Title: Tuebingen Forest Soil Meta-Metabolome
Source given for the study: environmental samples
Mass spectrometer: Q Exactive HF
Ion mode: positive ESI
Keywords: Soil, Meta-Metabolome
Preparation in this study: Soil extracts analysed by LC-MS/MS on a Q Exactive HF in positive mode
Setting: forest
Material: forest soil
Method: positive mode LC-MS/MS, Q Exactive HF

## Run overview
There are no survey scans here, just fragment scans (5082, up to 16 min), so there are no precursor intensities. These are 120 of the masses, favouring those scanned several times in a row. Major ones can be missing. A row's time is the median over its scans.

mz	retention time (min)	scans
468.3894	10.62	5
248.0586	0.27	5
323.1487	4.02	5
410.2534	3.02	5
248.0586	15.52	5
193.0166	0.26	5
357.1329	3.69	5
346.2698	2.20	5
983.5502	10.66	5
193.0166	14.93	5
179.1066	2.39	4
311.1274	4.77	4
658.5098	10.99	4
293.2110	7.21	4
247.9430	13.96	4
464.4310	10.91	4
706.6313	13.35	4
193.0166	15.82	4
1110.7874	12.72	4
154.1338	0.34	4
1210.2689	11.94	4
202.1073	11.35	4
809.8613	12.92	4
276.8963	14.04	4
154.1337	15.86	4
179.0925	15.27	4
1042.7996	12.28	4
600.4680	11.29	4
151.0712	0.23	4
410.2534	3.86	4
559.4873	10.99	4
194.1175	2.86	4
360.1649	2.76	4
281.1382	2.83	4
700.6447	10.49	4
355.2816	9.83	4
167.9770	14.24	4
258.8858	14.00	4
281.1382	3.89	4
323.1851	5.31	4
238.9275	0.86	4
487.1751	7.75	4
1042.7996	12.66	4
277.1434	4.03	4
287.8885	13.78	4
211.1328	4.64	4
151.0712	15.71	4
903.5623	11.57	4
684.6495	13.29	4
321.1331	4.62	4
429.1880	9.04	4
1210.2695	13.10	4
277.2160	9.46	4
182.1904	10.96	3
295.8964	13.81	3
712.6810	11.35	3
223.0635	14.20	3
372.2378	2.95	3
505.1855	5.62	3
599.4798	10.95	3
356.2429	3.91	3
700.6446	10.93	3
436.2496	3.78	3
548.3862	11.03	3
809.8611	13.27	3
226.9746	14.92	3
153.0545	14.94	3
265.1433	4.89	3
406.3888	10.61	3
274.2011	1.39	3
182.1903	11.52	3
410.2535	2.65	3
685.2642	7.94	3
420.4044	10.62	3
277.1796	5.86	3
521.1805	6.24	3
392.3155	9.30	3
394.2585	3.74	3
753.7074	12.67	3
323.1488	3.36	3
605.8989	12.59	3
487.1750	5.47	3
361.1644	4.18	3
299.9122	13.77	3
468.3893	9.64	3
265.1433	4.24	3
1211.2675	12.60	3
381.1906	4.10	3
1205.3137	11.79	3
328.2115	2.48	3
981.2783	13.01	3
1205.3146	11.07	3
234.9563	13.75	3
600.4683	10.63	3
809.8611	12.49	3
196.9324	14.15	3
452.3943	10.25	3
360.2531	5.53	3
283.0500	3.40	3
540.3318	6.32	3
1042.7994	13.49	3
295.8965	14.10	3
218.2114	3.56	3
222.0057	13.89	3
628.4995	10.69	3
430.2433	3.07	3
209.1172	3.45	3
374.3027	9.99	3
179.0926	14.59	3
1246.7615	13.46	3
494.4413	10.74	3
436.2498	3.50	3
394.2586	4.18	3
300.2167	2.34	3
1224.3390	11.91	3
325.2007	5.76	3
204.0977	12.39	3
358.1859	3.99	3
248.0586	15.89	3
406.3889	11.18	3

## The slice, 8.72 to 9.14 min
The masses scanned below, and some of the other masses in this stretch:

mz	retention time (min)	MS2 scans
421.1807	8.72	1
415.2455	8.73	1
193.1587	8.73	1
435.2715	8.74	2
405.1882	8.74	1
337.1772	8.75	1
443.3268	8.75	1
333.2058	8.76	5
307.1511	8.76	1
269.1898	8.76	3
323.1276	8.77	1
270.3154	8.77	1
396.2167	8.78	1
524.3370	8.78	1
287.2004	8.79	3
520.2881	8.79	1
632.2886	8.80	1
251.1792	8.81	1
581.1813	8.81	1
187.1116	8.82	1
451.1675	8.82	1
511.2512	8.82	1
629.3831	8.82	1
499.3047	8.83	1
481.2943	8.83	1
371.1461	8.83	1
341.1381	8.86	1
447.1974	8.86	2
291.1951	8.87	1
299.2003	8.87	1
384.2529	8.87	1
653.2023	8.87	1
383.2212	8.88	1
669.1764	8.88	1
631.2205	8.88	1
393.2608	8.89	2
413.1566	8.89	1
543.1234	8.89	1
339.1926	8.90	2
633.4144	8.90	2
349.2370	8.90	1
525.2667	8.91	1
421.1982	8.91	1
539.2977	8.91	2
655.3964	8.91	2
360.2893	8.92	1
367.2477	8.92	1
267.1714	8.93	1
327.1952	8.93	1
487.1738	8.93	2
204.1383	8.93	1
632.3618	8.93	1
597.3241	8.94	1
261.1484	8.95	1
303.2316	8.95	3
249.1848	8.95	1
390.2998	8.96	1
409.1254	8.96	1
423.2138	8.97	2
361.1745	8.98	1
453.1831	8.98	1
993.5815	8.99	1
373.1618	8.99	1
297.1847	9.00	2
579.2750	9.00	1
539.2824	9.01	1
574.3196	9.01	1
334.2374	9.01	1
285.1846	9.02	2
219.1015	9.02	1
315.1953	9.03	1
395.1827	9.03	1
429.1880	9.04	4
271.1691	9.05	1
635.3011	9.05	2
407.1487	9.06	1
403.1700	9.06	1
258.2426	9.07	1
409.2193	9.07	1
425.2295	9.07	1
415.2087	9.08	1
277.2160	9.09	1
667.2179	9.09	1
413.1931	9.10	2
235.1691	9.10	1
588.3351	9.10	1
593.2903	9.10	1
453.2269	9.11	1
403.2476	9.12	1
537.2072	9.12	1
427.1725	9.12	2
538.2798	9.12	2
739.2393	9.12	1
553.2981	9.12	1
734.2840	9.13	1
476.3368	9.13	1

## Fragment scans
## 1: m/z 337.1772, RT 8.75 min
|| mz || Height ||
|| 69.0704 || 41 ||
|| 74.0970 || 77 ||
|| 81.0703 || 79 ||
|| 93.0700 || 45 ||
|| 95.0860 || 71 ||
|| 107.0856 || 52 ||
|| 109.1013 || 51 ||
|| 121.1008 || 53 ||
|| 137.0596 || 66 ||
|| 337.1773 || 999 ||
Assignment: Ion C20H26NaO3+, likely [M+Na]+ of C20H26O3; structure open. (p = 0.93).
Peak formulas, by exact mass:
- 69.0704 C5H9+
- 81.0703 C6H9+
- 93.0700 C7H9+
- 95.0860 C7H11+
- 107.0856 C8H11+
- 109.1013 C8H13+
- 137.0596 C8H9O2+
- 337.1773 precursor

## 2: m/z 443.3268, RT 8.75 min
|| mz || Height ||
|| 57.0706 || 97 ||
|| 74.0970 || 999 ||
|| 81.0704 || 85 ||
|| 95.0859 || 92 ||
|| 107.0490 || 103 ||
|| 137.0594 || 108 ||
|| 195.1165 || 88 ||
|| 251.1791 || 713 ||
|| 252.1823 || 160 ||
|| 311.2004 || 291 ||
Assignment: Small ions: 107.0490 C7H7O+, 95.0859 C7H11+, 81.0704 C6H9+, 74.0970 C4H12N+.

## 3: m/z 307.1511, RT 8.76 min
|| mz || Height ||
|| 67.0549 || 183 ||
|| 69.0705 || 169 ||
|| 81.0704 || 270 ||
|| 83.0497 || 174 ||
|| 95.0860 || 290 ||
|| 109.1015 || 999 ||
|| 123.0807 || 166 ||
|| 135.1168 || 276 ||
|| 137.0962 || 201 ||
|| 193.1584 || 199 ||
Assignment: Best ion formula, uncertain: C15H24NaO5+. (p = 0.54).
Peak formulas, by exact mass:
- 67.0549 C5H7+
- 69.0705 C5H9+
- 81.0704 C6H9+
- 83.0497 C5H7O+
- 95.0860 C7H11+
- 109.1015 C8H13+
- 123.0807 C8H11O+
- 135.1168 C10H15+
- 137.0962 C9H13O+
- 193.1584 C13H21O+

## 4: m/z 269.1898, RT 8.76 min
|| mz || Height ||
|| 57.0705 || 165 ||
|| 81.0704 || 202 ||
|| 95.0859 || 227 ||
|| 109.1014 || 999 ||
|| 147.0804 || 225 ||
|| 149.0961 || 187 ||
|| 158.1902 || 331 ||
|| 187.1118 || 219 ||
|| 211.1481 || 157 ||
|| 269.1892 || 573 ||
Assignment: Composition C19H25O+; not identified further. (p = 1.00).
Peak formulas, by exact mass:
- 57.0705 C4H9+
- 81.0704 C6H9+
- 95.0859 C7H11+
- 109.1014 C8H13+
- 187.1118 C13H15O+ (loss of C6H10)
- 211.1481 C16H19+ (loss of C3H6O)
- 269.1892 precursor

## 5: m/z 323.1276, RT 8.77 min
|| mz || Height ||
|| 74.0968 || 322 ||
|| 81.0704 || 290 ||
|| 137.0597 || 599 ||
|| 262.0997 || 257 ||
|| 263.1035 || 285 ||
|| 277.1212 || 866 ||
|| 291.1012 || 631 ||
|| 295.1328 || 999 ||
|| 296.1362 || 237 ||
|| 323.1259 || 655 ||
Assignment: Losses from the precursor: CO to 295.1328, CH4O to 291.1012. Small ions: 81.0704 C6H9+, 74.0968 C4H12N+.

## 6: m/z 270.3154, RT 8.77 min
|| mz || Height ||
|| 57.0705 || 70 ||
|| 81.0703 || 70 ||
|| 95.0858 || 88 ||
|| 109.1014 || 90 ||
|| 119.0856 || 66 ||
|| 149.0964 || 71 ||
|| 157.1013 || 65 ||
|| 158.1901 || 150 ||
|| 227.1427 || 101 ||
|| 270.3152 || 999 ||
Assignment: Best ion formula, uncertain: C18H40N+.

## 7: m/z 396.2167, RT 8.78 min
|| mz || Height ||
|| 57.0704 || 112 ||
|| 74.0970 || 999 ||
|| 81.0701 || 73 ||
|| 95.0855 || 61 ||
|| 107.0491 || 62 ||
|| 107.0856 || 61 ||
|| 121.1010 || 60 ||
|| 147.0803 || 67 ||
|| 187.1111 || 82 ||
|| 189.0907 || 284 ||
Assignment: Best ion formula, uncertain: C24H30NO4+. (p = 0.58).
Peak formulas, by exact mass:
- 57.0704 C4H9+
- 74.0970 C4H12N+
- 81.0701 C6H9+
- 95.0855 C7H11+
- 107.0491 C7H7O+
- 107.0856 C8H11+
- 187.1111 C13H15O+
- 189.0907 C12H13O2+

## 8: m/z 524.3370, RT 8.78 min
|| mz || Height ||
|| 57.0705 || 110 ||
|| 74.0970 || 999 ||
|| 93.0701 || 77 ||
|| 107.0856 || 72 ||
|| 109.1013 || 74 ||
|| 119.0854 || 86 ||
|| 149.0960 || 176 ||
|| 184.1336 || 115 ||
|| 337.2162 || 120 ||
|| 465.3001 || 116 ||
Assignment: Candidate ion formulas, none certain: C32H46NO5+ 0.79. If C32H46NO5+: fragment formulas: 465.3001 C30H41O4+, 337.2162 C23H29O2+, 184.1336 C10H18NO2+, 119.0854 C9H11+, 109.1013 C8H13+, 107.0856 C8H11+, 93.0701 C7H9+, 74.0970 C4H12N+, 57.0705 C4H9+.

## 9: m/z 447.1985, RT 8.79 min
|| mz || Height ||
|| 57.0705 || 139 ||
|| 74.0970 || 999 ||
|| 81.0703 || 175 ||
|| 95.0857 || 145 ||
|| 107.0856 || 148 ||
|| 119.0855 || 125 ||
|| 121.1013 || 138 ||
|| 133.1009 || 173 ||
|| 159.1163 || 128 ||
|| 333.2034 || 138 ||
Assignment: Best ion formula, uncertain: C22H32NaO8+. This ion alone may not settle the call. (p = 0.87).
Peak formulas, by exact mass:
- 57.0705 C4H9+
- 81.0703 C6H9+
- 95.0857 C7H11+
- 107.0856 C8H11+
- 119.0855 C9H11+
- 333.2034 C18H30NaO4+

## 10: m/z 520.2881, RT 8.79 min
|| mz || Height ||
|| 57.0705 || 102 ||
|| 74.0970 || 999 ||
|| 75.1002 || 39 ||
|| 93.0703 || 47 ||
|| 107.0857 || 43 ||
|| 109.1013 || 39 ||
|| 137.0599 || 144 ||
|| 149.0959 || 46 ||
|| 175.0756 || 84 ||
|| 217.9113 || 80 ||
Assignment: Best ion formula, uncertain: C26H43NNaO8+. This ion alone may not settle the call. (p = 0.62).
Peak formulas, by exact mass:
- 57.0705 C4H9+
- 74.0970 C4H12N+
- 93.0703 C7H9+
- 107.0857 C8H11+
- 137.0599 C8H9O2+
- 175.0756 C11H11O2+

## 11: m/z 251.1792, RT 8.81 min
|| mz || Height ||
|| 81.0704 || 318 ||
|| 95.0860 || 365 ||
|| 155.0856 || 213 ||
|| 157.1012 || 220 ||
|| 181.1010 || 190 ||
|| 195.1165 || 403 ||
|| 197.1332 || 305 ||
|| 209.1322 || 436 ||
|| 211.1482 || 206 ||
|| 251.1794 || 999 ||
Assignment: Composition C19H23+; not identified further. (p = 0.94).
Peak formulas, by exact mass:
- 81.0704 C6H9+
- 95.0860 C7H11+
- 155.0856 C12H11+ (loss of C7H12)
- 157.1012 C12H13+ (loss of C7H10)
- 181.1010 C14H13+ (loss of C5H10)
- 195.1165 C15H15+ (loss of C4H8)
- 197.1332 C15H17+ (loss of C4H6)
- 209.1322 C16H17+ (loss of C3H6)
- 211.1482 C16H19+ (loss of C3H4)
- 251.1794 precursor

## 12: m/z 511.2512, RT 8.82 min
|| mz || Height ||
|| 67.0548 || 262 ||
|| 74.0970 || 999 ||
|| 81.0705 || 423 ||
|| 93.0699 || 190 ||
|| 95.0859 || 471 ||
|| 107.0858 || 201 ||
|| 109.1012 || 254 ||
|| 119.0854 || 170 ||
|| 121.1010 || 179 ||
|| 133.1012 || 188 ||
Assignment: Small ions: 119.0854 C9H11+, 109.1012 C8H13+, 107.0858 C8H11+, 95.0859 C7H11+, 93.0699 C7H9+, 81.0705 C6H9+, 74.0970 C4H12N+.

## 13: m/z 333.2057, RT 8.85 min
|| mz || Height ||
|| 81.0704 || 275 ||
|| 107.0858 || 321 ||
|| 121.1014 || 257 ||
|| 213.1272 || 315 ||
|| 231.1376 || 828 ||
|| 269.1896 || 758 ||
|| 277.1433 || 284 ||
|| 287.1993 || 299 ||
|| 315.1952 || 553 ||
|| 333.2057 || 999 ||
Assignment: Ion C20H29O4+, likely [M+H]+ of C20H28O4; structure open. (p = 0.92).
Chance of each structure for C20H28O4 [M+H]+:
- CC(C)(O)c1ccc2c(c1)C(O)CC1C(C)(C(=O)O)CCCC21C: 0.20
- C=CC1(C)CCC2=C(C(=O)CC3C(C)(C(=O)O)CCCC23C)C1O: 0.12
- C=C1CCC2C(C)(CO)C(O)CCC2(C)C1C=CC1=CCOC1=O: 0.07
- C=C1C(=O)OC23CCC4C(C)(C(=O)O)CCCC4(C)C2CCC1C3: 0.03
- not listed: 0.58
Peak formulas, by exact mass:
- 81.0704 C6H9+
- 107.0858 C8H11+
- 213.1272 C15H17O+
- 231.1376 C15H19O2+
- 269.1896 C19H25O+ (loss of CH2O2 + H2O)
- 277.1433 C16H21O4+ (loss of C4H8)
- 315.1952 C20H27O3+ (loss of H2O)
- 333.2057 precursor

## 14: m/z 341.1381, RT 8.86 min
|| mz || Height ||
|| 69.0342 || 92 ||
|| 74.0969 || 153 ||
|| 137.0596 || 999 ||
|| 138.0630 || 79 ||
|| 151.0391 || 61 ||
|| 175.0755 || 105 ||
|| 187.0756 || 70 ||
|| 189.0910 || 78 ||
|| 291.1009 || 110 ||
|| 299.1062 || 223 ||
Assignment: Composition C20H21O5+; not identified further. (p = 1.00).
Chance of each structure:
- pinoresinol, COc1cc(C2OCC3C(c4ccc(O)c(OC)c4)OCC23)ccc1O as [M+H-H2O]+: 0.23
- COc1cc(C2OCC3C(c4ccc5c(c4)CO5)OCC23)ccc1O as [M+H]+: 0.03
- not listed: 0.74
Peak formulas, by exact mass:
- 69.0342 C4H5O+
- 137.0596 C8H9O2+
- 151.0391 C8H7O3+
- 175.0755 C11H11O2+
- 187.0756 C12H11O2+
- 189.0910 C12H13O2+

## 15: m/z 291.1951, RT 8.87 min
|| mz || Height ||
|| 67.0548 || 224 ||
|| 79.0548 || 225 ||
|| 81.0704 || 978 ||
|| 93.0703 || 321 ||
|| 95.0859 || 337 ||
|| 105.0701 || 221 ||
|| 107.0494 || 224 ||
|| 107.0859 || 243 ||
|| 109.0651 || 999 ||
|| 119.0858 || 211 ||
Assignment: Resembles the [M+H-H2O]+ spectrum of FA 18:3;O2 (m/z 293.2111); the precursor differs by -H2. That gives C18H27O3+. Treat the relationship as a lead only.
Peak formulas, by exact mass:
- 67.0548 C5H7+
- 79.0548 C6H7+
- 81.0704 C6H9+
- 93.0703 C7H9+
- 95.0859 C7H11+
- 105.0701 C8H9+
- 107.0494 C7H7O+
- 107.0859 C8H11+
- 109.0651 C7H9O+
- 119.0858 C9H11+

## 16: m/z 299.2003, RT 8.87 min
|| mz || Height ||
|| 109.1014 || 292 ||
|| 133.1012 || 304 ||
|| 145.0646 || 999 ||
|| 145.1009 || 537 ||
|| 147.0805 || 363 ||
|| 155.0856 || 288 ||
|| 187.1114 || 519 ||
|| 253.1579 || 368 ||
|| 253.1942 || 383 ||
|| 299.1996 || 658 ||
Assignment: Composition C20H27O2+; not identified further. (p = 1.00).
Peak formulas, by exact mass:
- 109.1014 C8H13+
- 145.0646 C10H9O+
- 155.0856 C12H11+
- 187.1114 C13H15O+
- 299.1996 precursor

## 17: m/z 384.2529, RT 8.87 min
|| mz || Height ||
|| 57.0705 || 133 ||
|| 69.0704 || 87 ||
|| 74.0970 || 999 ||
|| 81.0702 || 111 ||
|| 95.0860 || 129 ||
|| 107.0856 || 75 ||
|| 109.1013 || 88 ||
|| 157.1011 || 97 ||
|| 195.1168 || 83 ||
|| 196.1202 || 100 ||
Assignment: Best ion formula, uncertain: C24H34NO3+. (p = 0.80).
Peak formulas, by exact mass:
- 57.0705 C4H9+
- 69.0704 C5H9+
- 74.0970 C4H12N+
- 81.0702 C6H9+
- 95.0860 C7H11+
- 107.0856 C8H11+
- 109.1013 C8H13+
- 157.1011 C12H13+
- 195.1168 C15H15+

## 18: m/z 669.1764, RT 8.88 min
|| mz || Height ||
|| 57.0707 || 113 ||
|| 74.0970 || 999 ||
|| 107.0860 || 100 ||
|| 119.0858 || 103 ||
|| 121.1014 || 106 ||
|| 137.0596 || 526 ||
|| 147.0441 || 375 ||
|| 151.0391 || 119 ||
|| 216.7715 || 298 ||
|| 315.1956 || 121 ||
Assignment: Small ions: 119.0858 C9H11+, 107.0860 C8H11+, 74.0970 C4H12N+.

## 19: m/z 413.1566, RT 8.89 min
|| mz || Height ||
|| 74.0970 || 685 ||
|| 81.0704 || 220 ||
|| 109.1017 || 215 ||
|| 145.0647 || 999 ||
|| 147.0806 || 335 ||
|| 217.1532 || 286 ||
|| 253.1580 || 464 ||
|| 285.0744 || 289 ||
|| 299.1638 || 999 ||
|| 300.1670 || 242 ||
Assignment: Best ion formula, uncertain: C21H26NaO7+. (p = 0.67).
Peak formulas, by exact mass:
- 81.0704 C6H9+
- 109.1017 C8H13+
- 145.0647 C10H9O+
- 285.0744 C14H14NaO5+
- 299.1638 C19H23O3+

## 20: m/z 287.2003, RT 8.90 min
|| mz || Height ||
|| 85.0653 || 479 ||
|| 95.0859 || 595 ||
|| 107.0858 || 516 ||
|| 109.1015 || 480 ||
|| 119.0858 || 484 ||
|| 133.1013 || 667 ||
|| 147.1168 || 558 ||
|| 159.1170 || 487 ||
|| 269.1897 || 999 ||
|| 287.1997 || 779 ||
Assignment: Composition C19H27O2+; not identified further. (p = 1.00).
Peak formulas, by exact mass:
- 85.0653 C5H9O+
- 95.0859 C7H11+
- 107.0858 C8H11+
- 109.1015 C8H13+
- 119.0858 C9H11+
- 269.1897 C19H25O+ (loss of H2O)
- 287.1997 precursor

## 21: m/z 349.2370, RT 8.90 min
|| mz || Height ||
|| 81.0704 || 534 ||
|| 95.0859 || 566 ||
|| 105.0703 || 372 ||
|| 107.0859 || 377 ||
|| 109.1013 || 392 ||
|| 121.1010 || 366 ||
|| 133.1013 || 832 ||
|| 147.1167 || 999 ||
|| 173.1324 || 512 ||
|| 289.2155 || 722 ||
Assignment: Ion C21H33O4+, likely [M+H]+ of C21H32O4; structure open. (p = 0.83).
Peak formulas, by exact mass:
- 81.0704 C6H9+
- 95.0859 C7H11+
- 105.0703 C8H9+
- 107.0859 C8H11+
- 109.1013 C8H13+
- 173.1324 C13H17+

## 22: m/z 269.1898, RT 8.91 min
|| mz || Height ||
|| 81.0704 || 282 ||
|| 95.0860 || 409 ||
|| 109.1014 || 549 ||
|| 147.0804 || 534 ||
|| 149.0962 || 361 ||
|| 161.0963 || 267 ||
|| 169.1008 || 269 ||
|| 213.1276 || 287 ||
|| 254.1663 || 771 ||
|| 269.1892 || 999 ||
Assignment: Composition C19H25O+; not identified further. (p = 0.98).
Peak formulas, by exact mass:
- 81.0704 C6H9+
- 95.0860 C7H11+
- 109.1014 C8H13+
- 161.0963 C11H13O+
- 169.1008 C13H13+
- 213.1276 C15H17O+ (loss of C4H8)
- 254.1663 C18H22O+•
- 269.1892 precursor

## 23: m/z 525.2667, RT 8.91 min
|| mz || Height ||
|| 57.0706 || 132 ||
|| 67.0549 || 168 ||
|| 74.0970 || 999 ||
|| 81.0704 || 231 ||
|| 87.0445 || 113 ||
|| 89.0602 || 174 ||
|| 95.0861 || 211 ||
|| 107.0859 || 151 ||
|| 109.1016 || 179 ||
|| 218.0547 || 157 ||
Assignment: Small ions: 109.1016 C8H13+, 107.0859 C8H11+, 95.0861 C7H11+, 89.0602 C4H9O2+, 87.0445 C4H7O2+, 81.0704 C6H9+, 74.0970 C4H12N+. Often a marker: 89.0602 (polyethylene glycol unit); isomers are possible.

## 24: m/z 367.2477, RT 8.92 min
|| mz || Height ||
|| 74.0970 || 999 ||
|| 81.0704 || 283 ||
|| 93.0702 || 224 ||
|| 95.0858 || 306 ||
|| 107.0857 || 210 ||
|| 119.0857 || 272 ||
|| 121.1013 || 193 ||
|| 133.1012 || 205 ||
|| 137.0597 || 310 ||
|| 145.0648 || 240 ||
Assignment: Best ion formula, uncertain: C21H35O5+. (p = 0.84).
Peak formulas, by exact mass:
- 81.0704 C6H9+
- 93.0702 C7H9+
- 95.0858 C7H11+
- 107.0857 C8H11+
- 119.0857 C9H11+
- 137.0597 C8H9O2+
- 145.0648 C10H9O+

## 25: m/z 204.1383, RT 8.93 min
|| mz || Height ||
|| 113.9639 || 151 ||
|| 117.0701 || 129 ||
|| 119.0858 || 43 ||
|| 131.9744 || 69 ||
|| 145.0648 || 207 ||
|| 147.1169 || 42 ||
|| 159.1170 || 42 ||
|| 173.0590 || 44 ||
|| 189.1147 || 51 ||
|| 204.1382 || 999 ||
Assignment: Composition C13H18NO+; not identified further. (p = 0.96).
Peak formulas, by exact mass:
- 117.0701 C9H9+ (loss of C4H9NO)
- 119.0858 C9H11+ (loss of C4H7NO)
- 145.0648 C10H9O+ (loss of C3H9N)
- 189.1147 C12H15NO+•
- 204.1382 precursor

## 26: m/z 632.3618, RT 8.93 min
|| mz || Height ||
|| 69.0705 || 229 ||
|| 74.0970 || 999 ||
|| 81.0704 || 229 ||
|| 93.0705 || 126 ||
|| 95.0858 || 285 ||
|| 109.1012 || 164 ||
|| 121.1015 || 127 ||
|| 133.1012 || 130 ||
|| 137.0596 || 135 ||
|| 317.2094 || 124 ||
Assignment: Small ions: 109.1012 C8H13+, 95.0858 C7H11+, 93.0705 C7H9+, 81.0704 C6H9+, 74.0970 C4H12N+.

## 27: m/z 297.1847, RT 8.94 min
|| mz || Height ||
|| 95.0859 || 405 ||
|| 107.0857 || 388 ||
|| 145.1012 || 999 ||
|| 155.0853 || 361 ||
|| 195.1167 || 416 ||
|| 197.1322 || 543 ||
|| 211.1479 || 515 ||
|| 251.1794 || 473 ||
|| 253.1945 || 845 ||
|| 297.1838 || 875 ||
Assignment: Composition C20H25O2+; not identified further. (p = 0.99).
Peak formulas, by exact mass:
- 95.0859 C7H11+
- 107.0857 C8H11+
- 155.0853 C12H11+
- 195.1167 C15H15+
- 197.1322 C15H17+
- 211.1479 C16H19+ (loss of C4H6O2)
- 251.1794 C19H23+ (loss of CH2O2)
- 253.1945 C19H25+ (loss of CO2)
- 297.1838 precursor

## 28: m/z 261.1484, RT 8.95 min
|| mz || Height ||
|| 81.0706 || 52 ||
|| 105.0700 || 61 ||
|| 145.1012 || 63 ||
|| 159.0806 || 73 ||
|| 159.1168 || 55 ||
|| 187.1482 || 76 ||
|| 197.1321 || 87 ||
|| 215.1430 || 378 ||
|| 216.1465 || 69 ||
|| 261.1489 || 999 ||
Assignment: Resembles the [M+H-H2O]+ spectrum of a known compound (C=CC(C)(O)CCC=C(C)C1CC=C(C)C(=O)O1, m/z 233.1536); the precursor differs by +CO. Ion formula C16H21O3+. The scaffold is a hypothesis.
Peak formulas, by exact mass:
- 81.0706 C6H9+
- 105.0700 C8H9+
- 159.0806 C11H11O+
- 187.1482 C14H19+ (loss of C2H2O3)
- 197.1321 C15H17+ (loss of CH2O2 + H2O)
- 215.1430 C15H19O+ (loss of CH2O2)
- 261.1489 precursor

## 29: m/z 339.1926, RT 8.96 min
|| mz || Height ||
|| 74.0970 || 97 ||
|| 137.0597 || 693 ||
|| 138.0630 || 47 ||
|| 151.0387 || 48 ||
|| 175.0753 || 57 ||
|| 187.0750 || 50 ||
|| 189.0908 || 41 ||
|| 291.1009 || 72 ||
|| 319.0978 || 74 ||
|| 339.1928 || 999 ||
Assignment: Ion C20H28NaO3+, likely [M+Na]+ of C20H28O3; structure open. (p = 0.94).
Chance of each structure for C20H28O3 [M+Na]+:
- CC(C)c1ccc2c(c1)C(O)CC1C(C)(C(=O)O)CCCC21C: 0.07
- Pisiferic acid, CC(C)c1cc2c(cc1O)C1(C(=O)O)CCCC(C)(C)C1CC2: 0.04
- not listed: 0.89
Peak formulas, by exact mass:
- 137.0597 C8H9O2+
- 151.0387 C8H7O3+
- 175.0753 C11H11O2+
- 187.0750 C12H11O2+
- 189.0908 C12H13O2+
- 339.1928 precursor

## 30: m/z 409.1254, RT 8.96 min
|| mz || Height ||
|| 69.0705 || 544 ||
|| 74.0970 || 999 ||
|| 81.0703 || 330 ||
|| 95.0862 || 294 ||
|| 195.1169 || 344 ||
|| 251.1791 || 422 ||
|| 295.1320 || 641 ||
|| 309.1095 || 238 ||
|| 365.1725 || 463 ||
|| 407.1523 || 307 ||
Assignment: Best ion formula, uncertain: C21H22NaO7+. (p = 0.58).
Peak formulas, by exact mass:
- 69.0705 C5H9+
- 81.0703 C6H9+
- 95.0862 C7H11+
- 195.1169 C15H15+
- 309.1095 C17H18NaO4+

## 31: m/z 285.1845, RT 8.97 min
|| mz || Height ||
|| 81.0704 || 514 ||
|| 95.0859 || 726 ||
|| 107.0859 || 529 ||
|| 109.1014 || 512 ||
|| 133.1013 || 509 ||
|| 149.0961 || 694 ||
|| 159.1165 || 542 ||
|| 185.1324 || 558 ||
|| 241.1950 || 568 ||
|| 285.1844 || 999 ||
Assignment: Composition C19H25O2+; not identified further. (p = 1.00).
Peak formulas, by exact mass:
- 81.0704 C6H9+
- 95.0859 C7H11+
- 107.0859 C8H11+
- 109.1014 C8H13+
- 185.1324 C14H17+
- 241.1950 C18H25+ (loss of CO2)
- 285.1844 precursor

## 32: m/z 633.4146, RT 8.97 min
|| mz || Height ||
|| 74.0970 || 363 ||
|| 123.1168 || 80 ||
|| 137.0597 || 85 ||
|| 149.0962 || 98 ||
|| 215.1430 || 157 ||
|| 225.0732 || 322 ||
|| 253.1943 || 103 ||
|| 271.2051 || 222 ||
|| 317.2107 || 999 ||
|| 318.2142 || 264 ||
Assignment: Elutes with scan 29, and together they fit one molecule, C20H28O3, as [M+Na]+ there and [2M+H]+ here. The ion is then C40H57O6+.
Peak formulas, by exact mass:
- 123.1168 C9H15+
- 137.0597 C8H9O2+
- 215.1430 C15H19O+
- 271.2051 C19H27O+
- 317.2107 C20H29O3+

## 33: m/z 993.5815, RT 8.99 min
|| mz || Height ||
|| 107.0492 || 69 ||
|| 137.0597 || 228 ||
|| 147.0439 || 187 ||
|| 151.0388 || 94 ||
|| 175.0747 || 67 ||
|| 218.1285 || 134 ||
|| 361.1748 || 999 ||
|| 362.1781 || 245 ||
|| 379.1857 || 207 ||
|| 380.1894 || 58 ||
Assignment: Small ions: 151.0388 C8H7O3+, 107.0492 C7H7O+.

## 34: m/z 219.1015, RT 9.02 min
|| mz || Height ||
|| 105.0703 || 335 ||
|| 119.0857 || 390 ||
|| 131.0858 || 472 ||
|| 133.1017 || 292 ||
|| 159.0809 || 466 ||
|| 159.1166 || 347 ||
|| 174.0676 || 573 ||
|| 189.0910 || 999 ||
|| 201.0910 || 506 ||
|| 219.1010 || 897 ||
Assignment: Composition C13H15O3+; not identified further. (p = 0.99).
Chance of each structure for C13H16O4 [M+H-H2O]+:
- COc1cc(C2OCC3COCC32)ccc1O: 0.19
- COc1ccc(C2OCC3COCC32)cc1O: 0.09
- COc1cc(C23COCC2COC3)ccc1O: 0.06
- not listed: 0.66
Peak formulas, by exact mass:
- 105.0703 C8H9+
- 119.0857 C9H11+
- 159.0809 C11H11O+ (loss of C2H4O2)
- 174.0676 C11H10O2+•
- 189.0910 C12H13O2+ (loss of CH2O)
- 201.0910 C13H13O2+ (loss of H2O)
- 219.1010 precursor

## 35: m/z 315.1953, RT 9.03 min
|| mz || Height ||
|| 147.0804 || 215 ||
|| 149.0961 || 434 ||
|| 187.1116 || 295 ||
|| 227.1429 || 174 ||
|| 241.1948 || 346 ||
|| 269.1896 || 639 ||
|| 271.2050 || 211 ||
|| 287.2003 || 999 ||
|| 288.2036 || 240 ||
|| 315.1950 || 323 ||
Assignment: Composition C20H27O3+; not identified further. (p = 1.00).
Chance of each structure:
- sphaeropsidin C, C=CC1(C)C=C2C(=O)CC3C(C)(C)CCCC3(C(=O)O)C2(O)CC1 as [M+H-H2O]+: 0.07
- CC(C)c1ccc2c(c1)C(=O)CC1C(C)(C(=O)O)CCCC21C as [M+H]+: 0.03
- not listed: 0.90
Peak formulas, by exact mass:
- 187.1116 C13H15O+
- 227.1429 C16H19O+ (loss of C4H8O2)
- 241.1948 C18H25+ (loss of C2H2O3)
- 269.1896 C19H25O+ (loss of CH2O2)
- 287.2003 C19H27O2+ (loss of CO)
- 315.1950 precursor

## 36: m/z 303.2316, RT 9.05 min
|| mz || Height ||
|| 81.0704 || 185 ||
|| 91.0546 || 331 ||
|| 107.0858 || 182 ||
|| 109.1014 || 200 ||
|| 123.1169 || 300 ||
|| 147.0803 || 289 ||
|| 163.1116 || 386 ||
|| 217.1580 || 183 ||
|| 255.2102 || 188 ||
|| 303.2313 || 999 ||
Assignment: Composition C20H31O2+; not identified further. (p = 1.00). Class: Prenol lipids.
Peak formulas, by exact mass:
- 81.0704 C6H9+
- 91.0546 C7H7+
- 107.0858 C8H11+
- 109.1014 C8H13+
- 123.1169 C9H15+
- 163.1116 C11H15O+
- 255.2102 C19H27+ (loss of CH4O2)
- 303.2313 precursor

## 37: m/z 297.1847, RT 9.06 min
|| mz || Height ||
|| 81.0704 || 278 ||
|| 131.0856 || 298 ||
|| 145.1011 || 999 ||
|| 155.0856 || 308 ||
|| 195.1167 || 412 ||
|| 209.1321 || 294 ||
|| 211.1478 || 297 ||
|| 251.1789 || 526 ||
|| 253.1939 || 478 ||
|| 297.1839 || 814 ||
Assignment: Composition C20H25O2+; not identified further. (p = 1.00).
Chance of each structure:
- CC(C)(O)c1ccc2c(c1)C(O)CC1C(C)(C(=O)O)CCCC21C as [M+H-2H2O]+: 0.15
- CC1=C(C(=O)O)CCC2(C)c3ccc(C(C)(C)O)cc3CCC12 as [M+H-H2O]+: 0.05
- not listed: 0.80
Peak formulas, by exact mass:
- 81.0704 C6H9+
- 155.0856 C12H11+
- 195.1167 C15H15+
- 209.1321 C16H17+ (loss of C4H8O2)
- 211.1478 C16H19+ (loss of C4H6O2)
- 251.1789 C19H23+ (loss of CH2O2)
- 297.1839 precursor

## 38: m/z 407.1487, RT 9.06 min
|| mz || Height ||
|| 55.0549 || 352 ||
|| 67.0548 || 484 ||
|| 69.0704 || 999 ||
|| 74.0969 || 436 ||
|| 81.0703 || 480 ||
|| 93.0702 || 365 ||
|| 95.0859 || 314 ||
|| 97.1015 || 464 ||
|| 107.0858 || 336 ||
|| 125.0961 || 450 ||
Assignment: Small ions: 125.0961 C8H13O+, 107.0858 C8H11+, 97.1015 C7H13+, 95.0859 C7H11+, 93.0702 C7H9+, 81.0703 C6H9+, 74.0969 C4H12N+, 69.0704 C5H9+, 67.0548 C5H7+.

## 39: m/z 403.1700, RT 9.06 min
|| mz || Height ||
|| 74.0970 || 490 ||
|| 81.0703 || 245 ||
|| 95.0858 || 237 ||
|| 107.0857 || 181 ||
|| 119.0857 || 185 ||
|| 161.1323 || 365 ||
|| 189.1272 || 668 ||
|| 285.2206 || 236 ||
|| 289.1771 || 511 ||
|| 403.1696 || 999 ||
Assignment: Small ions: 161.1323 C12H17+, 119.0857 C9H11+, 107.0857 C8H11+, 95.0858 C7H11+, 81.0703 C6H9+, 74.0970 C4H12N+.

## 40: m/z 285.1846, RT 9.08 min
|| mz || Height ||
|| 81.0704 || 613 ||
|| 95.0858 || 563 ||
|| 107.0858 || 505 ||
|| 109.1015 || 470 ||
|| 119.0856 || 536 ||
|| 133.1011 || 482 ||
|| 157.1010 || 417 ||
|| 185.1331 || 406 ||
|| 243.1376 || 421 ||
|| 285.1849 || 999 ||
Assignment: Composition C19H25O2+; not identified further. (p = 1.00).
Peak formulas, by exact mass:
- 81.0704 C6H9+
- 95.0858 C7H11+
- 107.0858 C8H11+
- 109.1015 C8H13+
- 119.0856 C9H11+
- 157.1010 C12H13+
- 185.1331 C14H17+
- 243.1376 C16H19O2+ (loss of C3H6)
- 285.1849 precursor

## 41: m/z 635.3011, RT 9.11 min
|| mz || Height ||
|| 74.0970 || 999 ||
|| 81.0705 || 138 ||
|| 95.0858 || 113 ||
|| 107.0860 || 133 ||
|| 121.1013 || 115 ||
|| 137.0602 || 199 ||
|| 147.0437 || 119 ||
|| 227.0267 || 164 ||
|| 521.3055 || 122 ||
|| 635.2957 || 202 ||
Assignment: Small ions: 137.0602 C8H9O2+, 107.0860 C8H11+, 95.0858 C7H11+, 81.0705 C6H9+, 74.0970 C4H12N+.

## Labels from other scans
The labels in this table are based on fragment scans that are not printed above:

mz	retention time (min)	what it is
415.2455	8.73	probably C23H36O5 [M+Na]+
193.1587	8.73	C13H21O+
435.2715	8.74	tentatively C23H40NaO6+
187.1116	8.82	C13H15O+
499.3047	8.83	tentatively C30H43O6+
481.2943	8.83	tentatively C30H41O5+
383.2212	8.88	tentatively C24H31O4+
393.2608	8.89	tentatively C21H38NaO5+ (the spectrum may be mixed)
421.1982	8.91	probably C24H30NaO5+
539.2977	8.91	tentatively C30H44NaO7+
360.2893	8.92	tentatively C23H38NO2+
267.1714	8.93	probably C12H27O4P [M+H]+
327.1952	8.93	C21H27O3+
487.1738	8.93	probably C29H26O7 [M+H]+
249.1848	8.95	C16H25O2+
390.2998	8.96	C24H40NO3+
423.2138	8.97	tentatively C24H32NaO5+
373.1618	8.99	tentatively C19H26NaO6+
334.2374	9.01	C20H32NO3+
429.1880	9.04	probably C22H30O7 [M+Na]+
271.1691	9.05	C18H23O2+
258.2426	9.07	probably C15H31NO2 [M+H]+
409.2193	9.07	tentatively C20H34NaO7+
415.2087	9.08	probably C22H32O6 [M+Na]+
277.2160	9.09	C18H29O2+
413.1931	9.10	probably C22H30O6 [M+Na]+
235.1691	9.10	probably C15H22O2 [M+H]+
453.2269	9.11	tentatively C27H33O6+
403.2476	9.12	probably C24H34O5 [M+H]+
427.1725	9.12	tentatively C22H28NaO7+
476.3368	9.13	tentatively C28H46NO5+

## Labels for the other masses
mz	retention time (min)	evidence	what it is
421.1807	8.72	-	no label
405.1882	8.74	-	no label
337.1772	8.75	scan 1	probably C20H26O3 [M+Na]+
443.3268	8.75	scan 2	no label
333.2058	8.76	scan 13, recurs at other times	probably C20H28O4 [M+H]+ (perhaps background, or a peak's tail)
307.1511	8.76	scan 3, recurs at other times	tentatively C15H24NaO5+ (perhaps background, or a peak's tail)
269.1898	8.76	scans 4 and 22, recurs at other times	C19H25O+ (perhaps background, or a peak's tail)
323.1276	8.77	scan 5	no label
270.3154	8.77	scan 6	tentatively C18H40N+
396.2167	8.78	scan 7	tentatively C24H30NO4+
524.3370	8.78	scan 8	no label
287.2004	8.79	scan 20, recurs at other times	C19H27O2+ (perhaps background, or a peak's tail)
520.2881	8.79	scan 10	tentatively C26H43NNaO8+
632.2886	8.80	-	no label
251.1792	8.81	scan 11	C19H23+
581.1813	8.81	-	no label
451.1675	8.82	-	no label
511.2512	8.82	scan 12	no label
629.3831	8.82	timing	probably [2M+H]+ of the molecule that gives 337.1772 (C20H26O3)
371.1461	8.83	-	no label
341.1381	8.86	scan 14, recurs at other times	C20H21O5+ (perhaps background, or a peak's tail)
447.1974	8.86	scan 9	tentatively C22H32NaO8+
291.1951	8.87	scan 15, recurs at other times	C18H27O3+ (perhaps background, or a peak's tail)
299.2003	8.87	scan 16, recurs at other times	C20H27O2+ (perhaps background, or a peak's tail)
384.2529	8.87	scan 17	tentatively C24H34NO3+
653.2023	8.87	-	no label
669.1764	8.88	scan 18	no label
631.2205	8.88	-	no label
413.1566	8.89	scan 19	tentatively C21H26NaO7+
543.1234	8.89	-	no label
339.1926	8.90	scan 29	probably C20H28O3 [M+Na]+
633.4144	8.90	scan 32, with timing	probably [2M+H]+ of the molecule that gives 339.1926 (C20H28O3)
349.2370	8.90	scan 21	probably C21H32O4 [M+H]+
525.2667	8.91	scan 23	no label
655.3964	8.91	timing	probably [2M+Na]+ of the molecule that gives 339.1926 (C20H28O3)
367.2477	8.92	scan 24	tentatively C21H35O5+
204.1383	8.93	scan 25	C13H18NO+
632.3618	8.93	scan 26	no label
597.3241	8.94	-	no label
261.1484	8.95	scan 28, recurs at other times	C16H21O3+ (perhaps background, or a peak's tail)
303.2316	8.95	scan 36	C20H31O2+
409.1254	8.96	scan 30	tentatively C21H22NaO7+
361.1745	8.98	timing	probably [M+2Na-H]+ of the molecule that gives 339.1926 (C20H28O3)
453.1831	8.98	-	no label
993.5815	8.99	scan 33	no label
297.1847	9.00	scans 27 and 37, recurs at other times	C20H25O2+ (perhaps background, or a peak's tail)
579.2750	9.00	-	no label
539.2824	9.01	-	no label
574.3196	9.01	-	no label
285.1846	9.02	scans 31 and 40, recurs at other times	C19H25O2+ (perhaps background, or a peak's tail)
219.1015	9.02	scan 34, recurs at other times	C13H15O3+ (perhaps background, or a peak's tail)
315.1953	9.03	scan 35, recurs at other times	C20H27O3+ (perhaps background, or a peak's tail)
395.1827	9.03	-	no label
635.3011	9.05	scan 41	no label
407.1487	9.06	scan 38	no label
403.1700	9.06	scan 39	no label
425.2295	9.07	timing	probably [M+Na]+ of the molecule that gives 403.2476 (C24H34O5)
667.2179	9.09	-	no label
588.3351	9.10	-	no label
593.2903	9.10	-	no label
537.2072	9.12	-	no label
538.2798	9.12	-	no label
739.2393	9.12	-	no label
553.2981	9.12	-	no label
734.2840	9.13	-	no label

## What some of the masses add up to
- At 8.75 min, 2 masses probably come from one molecule, C20H26O3: 337.1772 [M+Na]+ and 629.3831 [2M+H]+.
- At 8.90 min, 4 masses probably come from one molecule, C20H28O3: 339.1926 [M+Na]+, 361.1745 [M+2Na-H]+, 633.4144 [2M+H]+ and 655.3964 [2M+Na]+.
- At 9.12 min, 2 masses probably come from one molecule, C24H34O5: 403.2476 [M+H]+ and 425.2295 [M+Na]+.